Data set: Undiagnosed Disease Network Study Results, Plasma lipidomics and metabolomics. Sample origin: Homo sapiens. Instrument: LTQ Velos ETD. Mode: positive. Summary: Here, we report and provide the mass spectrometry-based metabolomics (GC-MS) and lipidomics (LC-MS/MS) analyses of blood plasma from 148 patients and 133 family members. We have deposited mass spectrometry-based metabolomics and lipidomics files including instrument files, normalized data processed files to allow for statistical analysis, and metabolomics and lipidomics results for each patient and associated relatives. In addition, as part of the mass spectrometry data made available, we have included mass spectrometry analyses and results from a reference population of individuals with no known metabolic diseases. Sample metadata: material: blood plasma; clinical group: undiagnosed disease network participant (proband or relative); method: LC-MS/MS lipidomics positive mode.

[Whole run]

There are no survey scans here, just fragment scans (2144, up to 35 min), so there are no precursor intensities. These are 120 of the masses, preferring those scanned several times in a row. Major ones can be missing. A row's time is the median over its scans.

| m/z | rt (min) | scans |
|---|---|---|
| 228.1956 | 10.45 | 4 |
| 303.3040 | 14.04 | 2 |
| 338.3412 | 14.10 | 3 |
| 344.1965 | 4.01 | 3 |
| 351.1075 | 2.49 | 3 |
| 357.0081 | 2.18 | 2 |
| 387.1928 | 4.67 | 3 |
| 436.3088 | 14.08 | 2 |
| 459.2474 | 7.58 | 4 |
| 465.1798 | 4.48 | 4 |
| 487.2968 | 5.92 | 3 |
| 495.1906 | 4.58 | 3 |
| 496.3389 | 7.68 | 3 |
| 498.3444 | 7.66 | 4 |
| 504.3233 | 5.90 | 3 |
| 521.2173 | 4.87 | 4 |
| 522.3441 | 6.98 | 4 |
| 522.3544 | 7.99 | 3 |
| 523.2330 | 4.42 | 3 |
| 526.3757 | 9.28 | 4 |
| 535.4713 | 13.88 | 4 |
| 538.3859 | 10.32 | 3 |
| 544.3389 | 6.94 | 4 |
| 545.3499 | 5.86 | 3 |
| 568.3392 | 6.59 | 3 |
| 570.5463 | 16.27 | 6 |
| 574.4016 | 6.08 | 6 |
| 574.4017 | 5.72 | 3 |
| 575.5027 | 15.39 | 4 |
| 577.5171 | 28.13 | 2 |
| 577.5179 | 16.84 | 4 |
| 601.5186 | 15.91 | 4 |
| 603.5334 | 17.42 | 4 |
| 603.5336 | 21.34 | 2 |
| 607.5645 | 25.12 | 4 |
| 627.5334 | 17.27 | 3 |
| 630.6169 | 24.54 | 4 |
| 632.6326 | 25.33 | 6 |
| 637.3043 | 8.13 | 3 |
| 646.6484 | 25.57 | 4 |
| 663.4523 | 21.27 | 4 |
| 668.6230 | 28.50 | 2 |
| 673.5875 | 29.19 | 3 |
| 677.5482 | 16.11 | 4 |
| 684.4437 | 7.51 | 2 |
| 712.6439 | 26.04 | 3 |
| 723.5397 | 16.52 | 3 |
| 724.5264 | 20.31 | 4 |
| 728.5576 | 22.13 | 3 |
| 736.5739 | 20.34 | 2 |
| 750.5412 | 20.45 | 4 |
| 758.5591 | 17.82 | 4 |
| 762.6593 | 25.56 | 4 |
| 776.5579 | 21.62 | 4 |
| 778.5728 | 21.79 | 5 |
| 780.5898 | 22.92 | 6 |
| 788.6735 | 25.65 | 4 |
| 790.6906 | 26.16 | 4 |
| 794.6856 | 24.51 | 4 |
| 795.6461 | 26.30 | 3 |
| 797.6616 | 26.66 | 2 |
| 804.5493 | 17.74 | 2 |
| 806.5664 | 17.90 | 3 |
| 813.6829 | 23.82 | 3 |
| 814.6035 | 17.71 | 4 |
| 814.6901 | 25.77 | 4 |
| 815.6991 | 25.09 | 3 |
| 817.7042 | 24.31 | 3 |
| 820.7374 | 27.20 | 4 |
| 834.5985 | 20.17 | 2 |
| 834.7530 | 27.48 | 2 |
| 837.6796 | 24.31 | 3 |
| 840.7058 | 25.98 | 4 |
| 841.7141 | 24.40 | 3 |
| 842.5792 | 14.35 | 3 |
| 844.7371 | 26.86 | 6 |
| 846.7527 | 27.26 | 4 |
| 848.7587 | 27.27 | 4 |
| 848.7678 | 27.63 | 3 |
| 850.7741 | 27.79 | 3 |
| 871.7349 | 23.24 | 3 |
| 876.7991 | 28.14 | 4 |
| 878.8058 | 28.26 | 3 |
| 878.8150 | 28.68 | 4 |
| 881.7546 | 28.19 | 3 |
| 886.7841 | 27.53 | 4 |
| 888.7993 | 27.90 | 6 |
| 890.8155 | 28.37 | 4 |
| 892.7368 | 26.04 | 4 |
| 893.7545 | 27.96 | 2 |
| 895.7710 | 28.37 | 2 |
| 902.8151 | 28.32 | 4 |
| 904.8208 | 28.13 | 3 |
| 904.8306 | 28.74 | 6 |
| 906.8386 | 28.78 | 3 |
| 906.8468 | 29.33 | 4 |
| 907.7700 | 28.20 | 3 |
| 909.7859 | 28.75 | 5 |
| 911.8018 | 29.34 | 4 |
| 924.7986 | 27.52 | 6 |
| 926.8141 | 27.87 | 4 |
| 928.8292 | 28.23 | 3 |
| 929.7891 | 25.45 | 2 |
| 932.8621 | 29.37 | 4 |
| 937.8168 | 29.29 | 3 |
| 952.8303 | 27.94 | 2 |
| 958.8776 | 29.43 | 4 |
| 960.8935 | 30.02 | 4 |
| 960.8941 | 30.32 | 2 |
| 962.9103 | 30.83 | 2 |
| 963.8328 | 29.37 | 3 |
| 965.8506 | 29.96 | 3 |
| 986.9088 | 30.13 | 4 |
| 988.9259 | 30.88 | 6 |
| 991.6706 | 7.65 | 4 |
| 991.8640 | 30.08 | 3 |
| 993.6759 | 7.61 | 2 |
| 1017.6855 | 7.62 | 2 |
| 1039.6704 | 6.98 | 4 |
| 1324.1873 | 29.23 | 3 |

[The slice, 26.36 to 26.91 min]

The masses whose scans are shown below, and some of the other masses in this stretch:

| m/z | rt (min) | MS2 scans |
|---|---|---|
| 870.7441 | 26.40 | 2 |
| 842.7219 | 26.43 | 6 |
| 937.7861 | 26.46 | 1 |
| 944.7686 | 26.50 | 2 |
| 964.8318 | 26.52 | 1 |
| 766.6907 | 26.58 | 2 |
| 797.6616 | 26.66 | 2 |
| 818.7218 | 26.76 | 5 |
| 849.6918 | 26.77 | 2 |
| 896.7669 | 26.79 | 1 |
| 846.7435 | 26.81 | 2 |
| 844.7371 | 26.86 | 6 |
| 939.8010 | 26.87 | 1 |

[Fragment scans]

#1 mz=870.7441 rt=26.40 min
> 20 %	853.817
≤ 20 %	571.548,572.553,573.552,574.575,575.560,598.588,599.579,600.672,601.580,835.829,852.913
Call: Ion formula probably C55H98NO6+. The selected precursor is its M+2 isotope peak.

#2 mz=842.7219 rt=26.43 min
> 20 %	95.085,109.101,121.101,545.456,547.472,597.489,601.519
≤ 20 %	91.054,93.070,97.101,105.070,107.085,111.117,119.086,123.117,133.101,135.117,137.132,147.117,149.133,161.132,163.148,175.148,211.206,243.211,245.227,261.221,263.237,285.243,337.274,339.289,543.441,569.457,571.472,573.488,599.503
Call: Level 3: TG 50:5 | C53H92O6 | [M+NH4]+. Only the total of carbons and double bonds is known.
Annotated peaks:
601.519: C39H69O4+
599.503: C39H67O4+
597.489: C39H65O4+
573.488: C37H65O4+
571.472: C37H63O4+
569.457: C37H61O4+
547.472: C35H63O4+
545.456: C35H61O4+
543.441: C35H59O4+
339.289: C21H39O3+
337.274: C21H37O3+
285.243: C17H33O3+
263.237: C18H31O+
261.221: C18H29O+
245.227: C18H29+
243.211: C18H27+
211.206: C14H27O+
175.148: C13H19+
163.148: C12H19+
161.132: C12H17+
149.133: C11H17+
147.117: C11H15+
137.132: C10H17+
135.117: C10H15+
133.101: C10H13+
123.117: C9H15+
121.101: C9H13+
119.086: C9H11+
111.117: C8H15+
109.101: C8H13+
107.085: C8H11+
105.070: C8H9+
97.101: C7H13+
95.085: C7H11+
93.070: C7H9+
91.054: C7H7+

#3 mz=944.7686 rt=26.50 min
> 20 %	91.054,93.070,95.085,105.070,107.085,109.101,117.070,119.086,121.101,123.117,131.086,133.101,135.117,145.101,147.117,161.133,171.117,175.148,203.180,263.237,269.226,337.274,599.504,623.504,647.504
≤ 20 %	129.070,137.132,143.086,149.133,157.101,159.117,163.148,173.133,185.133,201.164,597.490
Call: Lipid: TG 58:10 (C61H98O6, [M+NH4]+). Sum composition; the individual chains are not resolved.
Annotated peaks:
647.504: C43H67O4+
623.504: C41H67O4+
599.504: C39H67O4+
337.274: C21H37O3+
269.226: C20H29+
263.237: C18H31O+
203.180: C15H23+
201.164: C15H21+
185.133: C14H17+
175.148: C13H19+
173.133: C13H17+
171.117: C13H15+
163.148: C12H19+
161.133: C12H17+
159.117: C12H15+
157.101: C12H13+
149.133: C11H17+
147.117: C11H15+
145.101: C11H13+
143.086: C11H11+
137.132: C10H17+
135.117: C10H15+
133.101: C10H13+
131.086: C10H11+
129.070: C10H9+
123.117: C9H15+
121.101: C9H13+
119.086: C9H11+
117.070: C9H9+
109.101: C8H13+
107.085: C8H11+
105.070: C8H9+
95.085: C7H11+
93.070: C7H9+
91.054: C7H7+

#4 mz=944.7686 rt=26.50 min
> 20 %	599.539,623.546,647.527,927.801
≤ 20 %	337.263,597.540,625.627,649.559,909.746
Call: Ion formula probably C61H102NO6+.
Annotated peaks:
625.627: C44H81O+
599.539: C40H71O3+
597.540: C44H69+

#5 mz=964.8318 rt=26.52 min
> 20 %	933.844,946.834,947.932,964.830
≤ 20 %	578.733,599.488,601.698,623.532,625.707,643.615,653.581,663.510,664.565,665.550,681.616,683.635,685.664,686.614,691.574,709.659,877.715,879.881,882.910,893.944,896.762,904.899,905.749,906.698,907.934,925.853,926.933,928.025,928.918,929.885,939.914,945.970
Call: Ion formula probably C62H110NO6+.

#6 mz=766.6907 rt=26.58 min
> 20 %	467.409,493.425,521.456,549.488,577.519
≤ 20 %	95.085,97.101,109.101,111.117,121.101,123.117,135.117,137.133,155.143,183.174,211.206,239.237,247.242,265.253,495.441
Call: triacylglycerol; TG 44:1; C47H88O6; [M+NH4]+.
Annotated peaks:
577.519: C37H69O4+
549.488: C35H65O4+
521.456: C33H61O4+
495.441: C31H59O4+
493.425: C31H57O4+
467.409: C29H55O4+
265.253: C18H33O+
247.242: C18H31+
239.237: C16H31O+
211.206: C14H27O+
183.174: C12H23O+
155.143: C10H19O+
137.133: C10H17+
135.117: C10H15+
123.117: C9H15+
121.101: C9H13+
111.117: C8H15+
109.101: C8H13+
97.101: C7H13+
95.085: C7H11+

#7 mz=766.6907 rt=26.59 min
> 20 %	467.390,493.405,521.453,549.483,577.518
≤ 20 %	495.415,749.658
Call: Composition C47H92NO6+; not identified further. Some main peaks are unassigned, so the spectrum may be mixed.

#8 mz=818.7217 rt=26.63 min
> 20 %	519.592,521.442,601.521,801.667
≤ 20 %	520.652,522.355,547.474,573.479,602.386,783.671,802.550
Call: Composition C51H96NO6+; not identified further.

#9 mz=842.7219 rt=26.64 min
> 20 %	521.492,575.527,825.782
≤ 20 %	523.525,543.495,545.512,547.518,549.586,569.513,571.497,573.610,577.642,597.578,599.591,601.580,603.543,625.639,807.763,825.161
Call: Ion formula probably C53H96NO6+.
Annotated peaks:
601.580: C40H75NO2+•
569.513: C35H69O5+
545.512: C33H69O5+
523.525: C38H67+
521.492: C34H65O3+

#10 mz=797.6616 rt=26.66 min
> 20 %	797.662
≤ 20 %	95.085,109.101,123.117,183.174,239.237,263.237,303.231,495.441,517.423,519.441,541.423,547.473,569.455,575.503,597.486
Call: C49H90NaO6+; most likely C49H90O6 as [M+Na]+. No structure assigned. Likely class: Glycerolipids.
Annotated peaks:
797.662: precursor
597.486: C37H66NaO4+
569.455: C35H62NaO4+
547.473: C35H63O4+
541.423: C33H58NaO4+
519.441: C33H59O4+
495.441: C31H59O4+
263.237: C18H31O+
239.237: C16H31O+
183.174: C12H23O+
123.117: C9H15+
109.101: C8H13+
95.085: C7H11+

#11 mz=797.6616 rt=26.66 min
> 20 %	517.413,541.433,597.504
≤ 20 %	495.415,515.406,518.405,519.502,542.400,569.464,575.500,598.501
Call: Composition C49H90NaO6+; not identified further. A better scan would help confirm this.

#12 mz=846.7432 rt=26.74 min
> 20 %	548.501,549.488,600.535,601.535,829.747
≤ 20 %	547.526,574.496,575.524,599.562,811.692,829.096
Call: Composition C53H98NO6+; not identified further. The selected precursor is its M+2 isotope peak.

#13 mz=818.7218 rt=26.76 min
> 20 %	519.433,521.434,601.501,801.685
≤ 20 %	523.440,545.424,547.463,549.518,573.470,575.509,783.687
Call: Composition C51H96NO6+; not identified further.

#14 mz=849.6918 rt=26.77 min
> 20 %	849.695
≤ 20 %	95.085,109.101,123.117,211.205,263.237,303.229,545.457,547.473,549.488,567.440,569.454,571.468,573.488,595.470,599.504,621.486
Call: Ion formula probably C53H94NaO6+.
Annotated peaks:
849.695: precursor
621.486: C39H66NaO4+
599.504: C39H67O4+
573.488: C37H65O4+
571.468: C35H64NaO4+
549.488: C35H65O4+
547.473: C35H63O4+
545.457: C35H61O4+
303.229: C18H32NaO2+
263.237: C18H31O+
211.205: C14H27O+
123.117: C9H15+
109.101: C8H13+
95.085: C7H11+

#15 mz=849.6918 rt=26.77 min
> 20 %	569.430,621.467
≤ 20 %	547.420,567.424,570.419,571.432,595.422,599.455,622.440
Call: Composition C53H94NaO6+; not identified further. A better scan would help confirm this.

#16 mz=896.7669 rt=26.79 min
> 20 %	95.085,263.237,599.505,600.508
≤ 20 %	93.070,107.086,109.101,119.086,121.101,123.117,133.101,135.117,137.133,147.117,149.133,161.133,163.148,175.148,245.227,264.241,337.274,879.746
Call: Level 3: TG 54:6 | C57H98O6 | [M+NH4]+.
Annotated peaks:
879.746: C57H99O6+
599.505: C39H67O4+
337.274: C21H37O3+
263.237: C18H31O+
245.227: C18H29+
175.148: C13H19+
163.148: C12H19+
161.133: C12H17+
149.133: C11H17+
147.117: C11H15+
137.133: C10H17+
135.117: C10H15+
133.101: C10H13+
123.117: C9H15+
121.101: C9H13+
119.086: C9H11+
109.101: C8H13+
107.086: C8H11+
95.085: C7H11+
93.070: C7H9+

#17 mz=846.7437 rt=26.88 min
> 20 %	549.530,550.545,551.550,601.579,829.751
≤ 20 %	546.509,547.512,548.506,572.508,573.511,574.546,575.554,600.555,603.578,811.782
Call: Ion formula probably C53H98NO6+. The selected precursor is its M+2 isotope peak.

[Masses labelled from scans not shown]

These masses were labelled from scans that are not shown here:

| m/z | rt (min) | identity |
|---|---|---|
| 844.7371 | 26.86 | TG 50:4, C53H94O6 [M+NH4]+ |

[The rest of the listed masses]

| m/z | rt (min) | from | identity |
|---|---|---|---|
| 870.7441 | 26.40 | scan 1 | perhaps an isotope peak of C55H98NO6+ |
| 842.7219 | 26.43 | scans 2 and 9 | TG 50:5, C53H92O6 [M+NH4]+ |
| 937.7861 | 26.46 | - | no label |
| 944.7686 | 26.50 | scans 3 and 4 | TG 58:10, C61H98O6 [M+NH4]+ |
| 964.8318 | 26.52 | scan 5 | tentatively C62H110NO6+ |
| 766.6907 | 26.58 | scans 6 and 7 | TG 44:1, C47H88O6 [M+NH4]+ |
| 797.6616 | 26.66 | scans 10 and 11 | probably C49H90O6 [M+Na]+ |
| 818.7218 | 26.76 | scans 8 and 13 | probably C51H96NO6+ |
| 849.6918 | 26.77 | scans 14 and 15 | tentatively C53H94NaO6+ |
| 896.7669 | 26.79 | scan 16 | TG 54:6, C57H98O6 [M+NH4]+ |
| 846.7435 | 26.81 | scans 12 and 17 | perhaps an isotope peak of C53H98NO6+ |
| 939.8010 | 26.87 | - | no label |